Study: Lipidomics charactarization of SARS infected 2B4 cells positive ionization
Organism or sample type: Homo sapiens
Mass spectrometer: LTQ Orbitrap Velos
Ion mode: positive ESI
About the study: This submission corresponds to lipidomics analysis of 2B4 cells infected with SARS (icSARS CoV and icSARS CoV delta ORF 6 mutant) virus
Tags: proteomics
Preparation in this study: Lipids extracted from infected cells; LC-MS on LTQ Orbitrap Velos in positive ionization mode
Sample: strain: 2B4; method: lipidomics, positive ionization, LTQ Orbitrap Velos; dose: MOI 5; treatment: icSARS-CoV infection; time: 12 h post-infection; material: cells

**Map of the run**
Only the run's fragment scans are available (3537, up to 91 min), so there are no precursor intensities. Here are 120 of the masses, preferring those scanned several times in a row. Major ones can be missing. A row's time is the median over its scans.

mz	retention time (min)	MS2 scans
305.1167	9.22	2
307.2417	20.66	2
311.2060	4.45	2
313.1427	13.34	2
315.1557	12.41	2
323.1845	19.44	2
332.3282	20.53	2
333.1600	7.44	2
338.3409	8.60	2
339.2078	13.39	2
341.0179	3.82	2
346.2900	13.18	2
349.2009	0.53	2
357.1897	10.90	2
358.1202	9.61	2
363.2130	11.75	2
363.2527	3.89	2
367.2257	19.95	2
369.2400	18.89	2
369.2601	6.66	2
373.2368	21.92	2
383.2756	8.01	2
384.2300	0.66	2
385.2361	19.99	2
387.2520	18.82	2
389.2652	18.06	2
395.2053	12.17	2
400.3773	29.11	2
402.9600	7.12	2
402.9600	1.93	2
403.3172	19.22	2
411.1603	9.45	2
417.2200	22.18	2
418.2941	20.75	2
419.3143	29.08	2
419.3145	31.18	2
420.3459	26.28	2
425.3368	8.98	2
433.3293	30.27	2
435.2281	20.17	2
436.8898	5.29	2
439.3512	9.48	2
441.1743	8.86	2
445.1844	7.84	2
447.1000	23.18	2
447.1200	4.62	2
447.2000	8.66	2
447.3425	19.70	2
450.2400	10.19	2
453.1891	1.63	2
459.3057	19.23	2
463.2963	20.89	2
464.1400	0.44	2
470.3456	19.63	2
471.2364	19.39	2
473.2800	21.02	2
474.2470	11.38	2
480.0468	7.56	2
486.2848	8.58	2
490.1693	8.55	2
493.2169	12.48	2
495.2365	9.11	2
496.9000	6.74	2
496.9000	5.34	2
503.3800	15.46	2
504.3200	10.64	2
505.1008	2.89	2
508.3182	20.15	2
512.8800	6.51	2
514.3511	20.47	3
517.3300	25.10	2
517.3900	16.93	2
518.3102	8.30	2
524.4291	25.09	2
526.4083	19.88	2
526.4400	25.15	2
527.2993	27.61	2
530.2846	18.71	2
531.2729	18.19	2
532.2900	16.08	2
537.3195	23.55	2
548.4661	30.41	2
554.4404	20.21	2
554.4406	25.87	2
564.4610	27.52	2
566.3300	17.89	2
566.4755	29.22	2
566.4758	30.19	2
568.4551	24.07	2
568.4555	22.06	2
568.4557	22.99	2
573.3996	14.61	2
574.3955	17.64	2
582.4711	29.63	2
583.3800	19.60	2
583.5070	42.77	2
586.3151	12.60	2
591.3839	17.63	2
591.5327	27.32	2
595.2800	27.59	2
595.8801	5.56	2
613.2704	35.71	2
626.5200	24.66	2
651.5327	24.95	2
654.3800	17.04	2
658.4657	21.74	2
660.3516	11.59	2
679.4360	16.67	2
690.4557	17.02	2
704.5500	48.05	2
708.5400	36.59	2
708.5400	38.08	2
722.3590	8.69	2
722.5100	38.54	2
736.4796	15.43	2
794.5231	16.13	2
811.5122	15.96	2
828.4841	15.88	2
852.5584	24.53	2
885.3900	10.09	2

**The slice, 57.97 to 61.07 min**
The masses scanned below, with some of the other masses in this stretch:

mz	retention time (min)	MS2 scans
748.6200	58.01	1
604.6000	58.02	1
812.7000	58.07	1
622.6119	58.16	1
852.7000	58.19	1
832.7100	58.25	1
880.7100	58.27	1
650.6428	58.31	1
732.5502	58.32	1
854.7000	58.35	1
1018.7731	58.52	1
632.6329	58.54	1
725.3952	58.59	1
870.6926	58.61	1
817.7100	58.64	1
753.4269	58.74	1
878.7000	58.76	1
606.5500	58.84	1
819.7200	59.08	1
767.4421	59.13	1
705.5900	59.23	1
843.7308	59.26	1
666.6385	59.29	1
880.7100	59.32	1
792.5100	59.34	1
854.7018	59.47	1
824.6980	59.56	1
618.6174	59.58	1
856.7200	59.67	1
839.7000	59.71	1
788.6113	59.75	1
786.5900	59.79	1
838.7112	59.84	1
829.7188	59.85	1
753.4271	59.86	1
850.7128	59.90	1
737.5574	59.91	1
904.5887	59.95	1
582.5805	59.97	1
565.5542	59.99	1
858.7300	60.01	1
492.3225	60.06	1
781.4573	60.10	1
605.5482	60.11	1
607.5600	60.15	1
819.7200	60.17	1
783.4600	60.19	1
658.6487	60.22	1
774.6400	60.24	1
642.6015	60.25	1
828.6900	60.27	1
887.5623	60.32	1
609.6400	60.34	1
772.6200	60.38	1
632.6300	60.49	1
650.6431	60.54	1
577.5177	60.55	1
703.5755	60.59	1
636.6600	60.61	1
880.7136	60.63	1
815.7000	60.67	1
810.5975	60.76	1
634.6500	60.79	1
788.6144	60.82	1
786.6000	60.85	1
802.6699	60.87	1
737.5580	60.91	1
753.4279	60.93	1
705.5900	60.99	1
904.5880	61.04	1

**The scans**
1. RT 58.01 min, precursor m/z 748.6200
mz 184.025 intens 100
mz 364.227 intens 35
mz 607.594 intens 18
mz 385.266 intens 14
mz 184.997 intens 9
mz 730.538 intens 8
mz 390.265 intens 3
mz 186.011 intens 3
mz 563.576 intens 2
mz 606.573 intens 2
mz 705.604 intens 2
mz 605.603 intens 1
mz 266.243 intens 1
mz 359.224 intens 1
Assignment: Ion formula probably C42H87NO7P+. This scan alone may not settle the call.

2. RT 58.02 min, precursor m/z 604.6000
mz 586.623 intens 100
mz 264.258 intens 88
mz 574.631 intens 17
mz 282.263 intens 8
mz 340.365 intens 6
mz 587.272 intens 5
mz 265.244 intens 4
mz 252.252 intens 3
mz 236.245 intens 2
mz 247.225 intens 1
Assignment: Ion formula probably C40H78NO2+. This scan alone may not settle the call. Some main peaks are unassigned, so the spectrum may be mixed.

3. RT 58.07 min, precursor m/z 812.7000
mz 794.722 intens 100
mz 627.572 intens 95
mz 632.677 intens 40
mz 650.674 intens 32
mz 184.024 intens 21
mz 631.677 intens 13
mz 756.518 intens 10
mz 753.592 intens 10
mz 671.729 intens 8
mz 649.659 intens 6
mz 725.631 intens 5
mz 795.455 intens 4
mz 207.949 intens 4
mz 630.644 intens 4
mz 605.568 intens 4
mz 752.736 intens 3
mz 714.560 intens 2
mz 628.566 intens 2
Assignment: Ion formula probably C48H94NO8+.

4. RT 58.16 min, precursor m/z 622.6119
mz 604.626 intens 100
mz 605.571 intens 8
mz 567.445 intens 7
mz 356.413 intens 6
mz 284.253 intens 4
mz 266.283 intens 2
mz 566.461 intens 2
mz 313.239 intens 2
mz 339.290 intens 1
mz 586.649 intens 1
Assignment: Composition C40H80NO3+; not identified further. This scan alone may not settle the call. Some main peaks are unassigned, so the spectrum may be mixed.

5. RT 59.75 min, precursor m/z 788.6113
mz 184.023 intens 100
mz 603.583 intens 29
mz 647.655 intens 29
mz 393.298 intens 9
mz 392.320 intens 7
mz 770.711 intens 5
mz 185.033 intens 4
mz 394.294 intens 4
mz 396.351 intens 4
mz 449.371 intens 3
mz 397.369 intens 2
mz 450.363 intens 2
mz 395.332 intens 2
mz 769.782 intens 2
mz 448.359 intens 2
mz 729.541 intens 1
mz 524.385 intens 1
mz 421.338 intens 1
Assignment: Ion formula probably C44H87NO8P+. This scan alone may not settle the call.
Fragment ions: m/z 184.023 C7H6NO5+ | m/z 393.298 C24H41O4+ | m/z 394.294 C23H40NO4+ | m/z 603.583 C37H80O3P+

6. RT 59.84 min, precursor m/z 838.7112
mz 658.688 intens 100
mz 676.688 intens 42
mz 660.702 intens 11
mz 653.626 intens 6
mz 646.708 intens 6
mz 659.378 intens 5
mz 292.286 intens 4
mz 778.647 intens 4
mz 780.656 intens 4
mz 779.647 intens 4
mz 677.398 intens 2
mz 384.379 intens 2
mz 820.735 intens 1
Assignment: Likely formula C50H95NO8 ([M+H]+, ion C50H96NO8+). This scan alone may not settle the call.
Fragment ions: m/z 658.688 C45H88NO+ | m/z 660.702 C45H90NO+ | m/z 676.688 C49H88+•

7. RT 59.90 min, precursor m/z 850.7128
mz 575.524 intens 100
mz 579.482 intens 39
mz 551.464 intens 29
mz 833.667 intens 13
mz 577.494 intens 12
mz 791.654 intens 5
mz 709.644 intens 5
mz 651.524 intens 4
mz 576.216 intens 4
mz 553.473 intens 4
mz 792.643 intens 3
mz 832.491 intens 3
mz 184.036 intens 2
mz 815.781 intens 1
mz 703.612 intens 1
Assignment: Ion formula probably C51H96NO8+.
Fragment ions: m/z 551.464 C34H63O5+ | m/z 575.524 C34H71O6+ | m/z 579.482 C32H67O8+ | m/z 709.644 C48H85O3+

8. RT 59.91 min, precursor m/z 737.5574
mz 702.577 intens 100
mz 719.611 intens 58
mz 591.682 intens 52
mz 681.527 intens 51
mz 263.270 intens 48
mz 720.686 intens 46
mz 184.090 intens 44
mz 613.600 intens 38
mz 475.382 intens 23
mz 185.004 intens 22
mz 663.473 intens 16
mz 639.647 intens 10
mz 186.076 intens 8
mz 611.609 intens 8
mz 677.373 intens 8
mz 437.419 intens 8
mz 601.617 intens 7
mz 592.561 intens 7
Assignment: Ion formula probably C42H78N2O6P+. This scan alone may not settle the call. Some main peaks are unassigned, so the spectrum may be mixed.

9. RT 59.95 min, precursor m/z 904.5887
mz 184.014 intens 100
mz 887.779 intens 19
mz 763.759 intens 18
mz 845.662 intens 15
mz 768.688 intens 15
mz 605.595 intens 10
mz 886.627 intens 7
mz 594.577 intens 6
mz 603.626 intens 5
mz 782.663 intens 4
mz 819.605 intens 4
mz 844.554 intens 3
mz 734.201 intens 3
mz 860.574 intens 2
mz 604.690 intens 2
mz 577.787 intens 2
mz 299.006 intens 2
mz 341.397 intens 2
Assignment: A weak lead: PI 38:4, C47H83O13P, [M+NH4]+.

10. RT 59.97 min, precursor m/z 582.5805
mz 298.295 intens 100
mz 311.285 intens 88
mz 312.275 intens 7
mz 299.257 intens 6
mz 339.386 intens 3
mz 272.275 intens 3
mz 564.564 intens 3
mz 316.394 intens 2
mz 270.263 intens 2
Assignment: Composition C37H76NO3+; not identified further. This scan alone may not settle the call.

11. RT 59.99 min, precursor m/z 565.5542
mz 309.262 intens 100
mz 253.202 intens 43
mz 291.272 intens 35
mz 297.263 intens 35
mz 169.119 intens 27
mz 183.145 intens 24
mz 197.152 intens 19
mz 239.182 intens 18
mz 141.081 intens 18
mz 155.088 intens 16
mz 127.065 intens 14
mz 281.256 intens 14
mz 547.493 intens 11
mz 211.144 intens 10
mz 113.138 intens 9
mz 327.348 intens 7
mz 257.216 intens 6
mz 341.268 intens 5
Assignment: Ion formula probably C37H73O3+. Another ion of the same compound would help confirm this. Some main peaks are unassigned, so the spectrum may be mixed.

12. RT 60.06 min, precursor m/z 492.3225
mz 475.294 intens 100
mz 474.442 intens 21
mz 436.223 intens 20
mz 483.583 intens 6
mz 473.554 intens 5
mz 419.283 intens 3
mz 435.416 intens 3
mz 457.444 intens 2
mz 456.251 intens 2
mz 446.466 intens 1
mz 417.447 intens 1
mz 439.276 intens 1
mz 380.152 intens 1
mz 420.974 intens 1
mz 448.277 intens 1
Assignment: Ion formula probably C28H47NO4P+. Another ion of the same compound would help confirm this.
Fragment ions: m/z 475.294 C28H44O4P+ (loss of NH3)

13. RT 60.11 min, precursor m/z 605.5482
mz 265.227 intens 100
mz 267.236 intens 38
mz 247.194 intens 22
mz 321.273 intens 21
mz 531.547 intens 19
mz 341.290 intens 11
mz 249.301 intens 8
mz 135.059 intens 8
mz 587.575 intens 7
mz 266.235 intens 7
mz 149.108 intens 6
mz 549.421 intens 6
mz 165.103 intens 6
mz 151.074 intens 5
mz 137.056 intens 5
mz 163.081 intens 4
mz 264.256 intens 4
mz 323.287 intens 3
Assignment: Composition C39H73O4+; not identified further. This scan alone may not settle the call.

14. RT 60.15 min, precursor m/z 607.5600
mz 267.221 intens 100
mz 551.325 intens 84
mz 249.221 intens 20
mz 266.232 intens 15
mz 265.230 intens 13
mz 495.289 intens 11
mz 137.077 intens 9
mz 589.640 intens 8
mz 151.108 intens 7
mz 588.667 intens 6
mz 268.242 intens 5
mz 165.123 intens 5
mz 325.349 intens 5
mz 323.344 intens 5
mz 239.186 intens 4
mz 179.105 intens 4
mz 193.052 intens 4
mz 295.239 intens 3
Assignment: Ion formula probably C39H75O4+. This scan alone may not settle the call.

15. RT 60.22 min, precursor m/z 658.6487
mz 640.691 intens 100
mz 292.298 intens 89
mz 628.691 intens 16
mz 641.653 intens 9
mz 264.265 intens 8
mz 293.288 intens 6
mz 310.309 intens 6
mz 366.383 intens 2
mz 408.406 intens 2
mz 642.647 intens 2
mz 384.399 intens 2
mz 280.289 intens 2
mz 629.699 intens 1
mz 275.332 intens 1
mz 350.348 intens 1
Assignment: Ion formula probably C44H84NO2+. This scan alone may not settle the call. Some main peaks are unassigned, so the spectrum may be mixed.

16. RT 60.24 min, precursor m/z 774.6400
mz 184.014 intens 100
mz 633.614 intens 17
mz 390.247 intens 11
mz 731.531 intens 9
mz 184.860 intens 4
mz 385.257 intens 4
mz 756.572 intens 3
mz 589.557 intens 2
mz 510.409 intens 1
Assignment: Likely the lipid PC O-36:1 (C44H88NO7P, [M+H]+). This scan alone may not settle the call.
Fragment ions: m/z 184.014 C7H7NO3P+ | m/z 633.614 C42H81O3+

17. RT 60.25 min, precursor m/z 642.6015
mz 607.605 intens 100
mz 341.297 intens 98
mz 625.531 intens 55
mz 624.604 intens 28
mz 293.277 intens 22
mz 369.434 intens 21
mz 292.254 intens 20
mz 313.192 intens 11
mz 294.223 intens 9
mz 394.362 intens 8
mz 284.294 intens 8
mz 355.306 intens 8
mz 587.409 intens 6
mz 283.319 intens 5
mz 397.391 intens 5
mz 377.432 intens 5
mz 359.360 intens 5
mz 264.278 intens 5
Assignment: Ion formula probably C39H80NO5+. Some main peaks are unassigned, so the spectrum may be mixed.

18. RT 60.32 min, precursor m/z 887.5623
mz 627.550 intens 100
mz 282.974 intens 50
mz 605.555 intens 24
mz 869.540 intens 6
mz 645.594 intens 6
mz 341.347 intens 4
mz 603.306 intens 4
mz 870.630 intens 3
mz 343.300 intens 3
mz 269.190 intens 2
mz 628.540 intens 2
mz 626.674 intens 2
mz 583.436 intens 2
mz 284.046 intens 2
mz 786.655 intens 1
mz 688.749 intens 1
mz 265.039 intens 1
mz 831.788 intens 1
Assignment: Likely the lipid PI 38:4 (C47H83O13P, [M+H]+). This scan alone may not settle the call.

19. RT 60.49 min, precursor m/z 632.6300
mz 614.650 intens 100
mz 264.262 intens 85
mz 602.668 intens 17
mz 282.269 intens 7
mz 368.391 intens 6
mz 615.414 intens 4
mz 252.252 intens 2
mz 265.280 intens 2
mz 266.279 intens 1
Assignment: Ion formula probably C42H82NO2+. Some main peaks are unassigned, so the spectrum may be mixed.

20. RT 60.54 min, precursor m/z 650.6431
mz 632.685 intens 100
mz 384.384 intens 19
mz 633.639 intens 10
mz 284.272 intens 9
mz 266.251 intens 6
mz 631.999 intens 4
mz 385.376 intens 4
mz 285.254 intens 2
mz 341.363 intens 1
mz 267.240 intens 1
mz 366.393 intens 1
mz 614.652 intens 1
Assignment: Ion formula probably C42H84NO3+.

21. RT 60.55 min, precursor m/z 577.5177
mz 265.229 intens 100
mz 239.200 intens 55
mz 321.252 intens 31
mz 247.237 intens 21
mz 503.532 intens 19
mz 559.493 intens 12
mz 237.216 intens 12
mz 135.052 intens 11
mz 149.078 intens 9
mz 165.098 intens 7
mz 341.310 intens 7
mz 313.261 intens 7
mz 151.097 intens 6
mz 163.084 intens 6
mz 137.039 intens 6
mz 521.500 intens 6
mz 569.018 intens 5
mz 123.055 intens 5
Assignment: Composition C37H69O4+; not identified further. This scan alone may not settle the call.

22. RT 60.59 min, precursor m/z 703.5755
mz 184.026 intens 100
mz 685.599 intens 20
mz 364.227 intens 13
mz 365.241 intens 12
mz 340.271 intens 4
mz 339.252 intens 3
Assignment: Formula candidates: C39H80N2O6P+, score 0.11. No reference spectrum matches.

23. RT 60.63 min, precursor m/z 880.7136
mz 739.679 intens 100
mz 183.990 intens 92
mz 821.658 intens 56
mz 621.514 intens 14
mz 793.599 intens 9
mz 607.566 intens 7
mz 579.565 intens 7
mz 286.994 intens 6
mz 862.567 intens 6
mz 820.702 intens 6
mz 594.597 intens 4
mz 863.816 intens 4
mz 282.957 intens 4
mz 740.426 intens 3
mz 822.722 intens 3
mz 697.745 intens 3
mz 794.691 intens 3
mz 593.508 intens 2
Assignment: Ion formula probably C52H99NO7P+. This scan alone may not settle the call.

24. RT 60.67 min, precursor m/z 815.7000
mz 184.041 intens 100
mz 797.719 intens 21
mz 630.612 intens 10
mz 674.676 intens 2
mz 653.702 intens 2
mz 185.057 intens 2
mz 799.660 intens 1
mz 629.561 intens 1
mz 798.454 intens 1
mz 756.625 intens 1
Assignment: Ion formula probably C47H96N2O6P+. This scan alone may not settle the call.

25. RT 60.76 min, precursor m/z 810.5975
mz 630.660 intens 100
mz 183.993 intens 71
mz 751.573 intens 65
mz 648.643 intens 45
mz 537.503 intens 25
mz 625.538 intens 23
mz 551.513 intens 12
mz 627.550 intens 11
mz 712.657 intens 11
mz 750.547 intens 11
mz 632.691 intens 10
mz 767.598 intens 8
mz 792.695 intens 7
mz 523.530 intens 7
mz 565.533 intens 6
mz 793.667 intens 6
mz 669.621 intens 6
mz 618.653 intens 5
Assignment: Ion formula probably C46H85NO8P+.

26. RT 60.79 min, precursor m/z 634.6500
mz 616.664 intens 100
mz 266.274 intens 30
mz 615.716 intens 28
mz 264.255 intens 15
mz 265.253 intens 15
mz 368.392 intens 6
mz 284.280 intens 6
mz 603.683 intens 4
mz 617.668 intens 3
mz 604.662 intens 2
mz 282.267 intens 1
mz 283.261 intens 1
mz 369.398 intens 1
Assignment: Reads as inorganic or metal-containing ion.

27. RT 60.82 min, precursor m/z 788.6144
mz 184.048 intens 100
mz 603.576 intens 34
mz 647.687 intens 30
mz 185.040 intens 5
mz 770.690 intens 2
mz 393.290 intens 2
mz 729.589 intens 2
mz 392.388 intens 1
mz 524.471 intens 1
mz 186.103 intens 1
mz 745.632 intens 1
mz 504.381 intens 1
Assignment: Ion formula probably C44H87NO8P+. This scan alone may not settle the call.

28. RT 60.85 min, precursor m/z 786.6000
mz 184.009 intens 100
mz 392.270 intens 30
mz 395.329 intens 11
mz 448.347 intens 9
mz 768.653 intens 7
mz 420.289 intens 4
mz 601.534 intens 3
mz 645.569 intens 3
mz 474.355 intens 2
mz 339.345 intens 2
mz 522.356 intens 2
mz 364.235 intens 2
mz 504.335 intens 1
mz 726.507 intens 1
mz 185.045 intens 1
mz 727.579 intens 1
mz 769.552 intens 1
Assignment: Ion formula probably C44H85NO8P+. This scan alone may not settle the call.

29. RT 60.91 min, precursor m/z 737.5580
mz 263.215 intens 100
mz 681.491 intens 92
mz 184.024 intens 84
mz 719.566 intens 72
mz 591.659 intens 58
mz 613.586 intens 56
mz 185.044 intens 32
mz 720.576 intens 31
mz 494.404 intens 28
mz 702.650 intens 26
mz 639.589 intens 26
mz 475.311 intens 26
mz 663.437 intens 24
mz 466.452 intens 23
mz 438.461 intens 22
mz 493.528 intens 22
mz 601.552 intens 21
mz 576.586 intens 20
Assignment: Ion formula probably C42H78N2O6P+. This scan alone may not settle the call.

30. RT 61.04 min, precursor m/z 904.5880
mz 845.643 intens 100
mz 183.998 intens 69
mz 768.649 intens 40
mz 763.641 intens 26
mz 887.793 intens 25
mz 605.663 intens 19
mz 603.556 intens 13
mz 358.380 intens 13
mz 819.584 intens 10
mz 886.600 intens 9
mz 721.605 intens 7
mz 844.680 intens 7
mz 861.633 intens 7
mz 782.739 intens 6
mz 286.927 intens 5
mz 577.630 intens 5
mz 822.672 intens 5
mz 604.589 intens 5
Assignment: Ion formula probably C47H87NO13P+. Some main peaks are unassigned, so the spectrum may be mixed.

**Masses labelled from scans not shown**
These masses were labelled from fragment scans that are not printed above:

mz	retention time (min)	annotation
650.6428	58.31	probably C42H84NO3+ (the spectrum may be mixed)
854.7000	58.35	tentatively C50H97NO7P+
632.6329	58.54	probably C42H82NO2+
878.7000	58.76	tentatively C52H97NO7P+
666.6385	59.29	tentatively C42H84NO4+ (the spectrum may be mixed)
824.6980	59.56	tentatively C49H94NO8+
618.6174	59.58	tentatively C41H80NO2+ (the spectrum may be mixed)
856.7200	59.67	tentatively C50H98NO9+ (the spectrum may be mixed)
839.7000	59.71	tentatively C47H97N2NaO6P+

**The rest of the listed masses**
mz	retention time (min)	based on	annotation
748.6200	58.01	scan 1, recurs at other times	tentatively C42H87NO7P+ (perhaps background, or a peak's tail)
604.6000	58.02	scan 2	tentatively C40H78NO2+ (the spectrum may be mixed)
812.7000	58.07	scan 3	tentatively C48H94NO8+
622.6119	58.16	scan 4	probably C40H80NO3+ (the spectrum may be mixed)
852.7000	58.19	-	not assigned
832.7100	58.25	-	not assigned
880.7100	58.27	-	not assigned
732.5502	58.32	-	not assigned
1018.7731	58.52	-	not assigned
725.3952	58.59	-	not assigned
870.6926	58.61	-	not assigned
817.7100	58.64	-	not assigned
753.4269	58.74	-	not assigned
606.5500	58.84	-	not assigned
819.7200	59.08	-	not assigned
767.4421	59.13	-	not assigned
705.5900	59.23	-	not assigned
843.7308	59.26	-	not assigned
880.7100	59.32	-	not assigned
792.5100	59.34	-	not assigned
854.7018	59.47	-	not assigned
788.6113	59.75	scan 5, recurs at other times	tentatively C44H87NO8P+ (perhaps background, or a peak's tail)
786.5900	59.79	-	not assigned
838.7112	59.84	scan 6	probably C50H95NO8 [M+H]+
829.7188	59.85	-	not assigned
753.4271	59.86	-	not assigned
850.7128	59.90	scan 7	tentatively C51H96NO8+
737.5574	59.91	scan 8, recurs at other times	tentatively C42H78N2O6P+ (the spectrum may be mixed) (perhaps background, or a peak's tail)
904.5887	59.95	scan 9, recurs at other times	tentatively PI 38:4, C47H83O13P [M+NH4]+ (perhaps background, or a peak's tail)
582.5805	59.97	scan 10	probably C37H76NO3+
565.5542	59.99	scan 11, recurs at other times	tentatively C37H73O3+ (the spectrum may be mixed) (perhaps background, or a peak's tail)
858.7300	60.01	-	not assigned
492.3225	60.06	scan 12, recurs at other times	tentatively C28H47NO4P+ (perhaps background, or a peak's tail)
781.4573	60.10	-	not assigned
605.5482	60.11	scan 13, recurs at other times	probably C39H73O4+ (perhaps background, or a peak's tail)
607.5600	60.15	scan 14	tentatively C39H75O4+
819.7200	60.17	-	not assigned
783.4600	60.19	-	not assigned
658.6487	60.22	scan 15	tentatively C44H84NO2+ (the spectrum may be mixed)
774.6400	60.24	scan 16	likely PC O-36:1, C44H88NO7P [M+H]+
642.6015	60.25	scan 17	tentatively C39H80NO5+ (the spectrum may be mixed)
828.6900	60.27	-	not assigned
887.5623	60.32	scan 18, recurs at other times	likely PI 38:4, C47H83O13P [M+H]+ (perhaps background, or a peak's tail)
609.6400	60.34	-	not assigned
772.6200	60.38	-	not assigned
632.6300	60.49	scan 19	tentatively C42H82NO2+ (the spectrum may be mixed)
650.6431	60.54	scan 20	tentatively C42H84NO3+
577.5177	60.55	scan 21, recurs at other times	probably C37H69O4+ (perhaps background, or a peak's tail)
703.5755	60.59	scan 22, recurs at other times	not assigned (perhaps background, or a peak's tail)
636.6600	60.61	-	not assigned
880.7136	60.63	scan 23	tentatively C52H99NO7P+
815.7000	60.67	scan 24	tentatively C47H96N2O6P+
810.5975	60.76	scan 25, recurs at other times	tentatively C46H85NO8P+ (perhaps background, or a peak's tail)
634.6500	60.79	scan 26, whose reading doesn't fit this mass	not assigned
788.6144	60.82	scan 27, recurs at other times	tentatively C44H87NO8P+ (perhaps background, or a peak's tail)
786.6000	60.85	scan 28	tentatively C44H85NO8P+
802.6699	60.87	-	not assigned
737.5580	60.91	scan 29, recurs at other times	tentatively C42H78N2O6P+ (perhaps background, or a peak's tail)
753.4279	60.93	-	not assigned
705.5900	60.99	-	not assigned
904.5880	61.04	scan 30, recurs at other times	tentatively C47H87NO13P+ (the spectrum may be mixed) (perhaps background, or a peak's tail)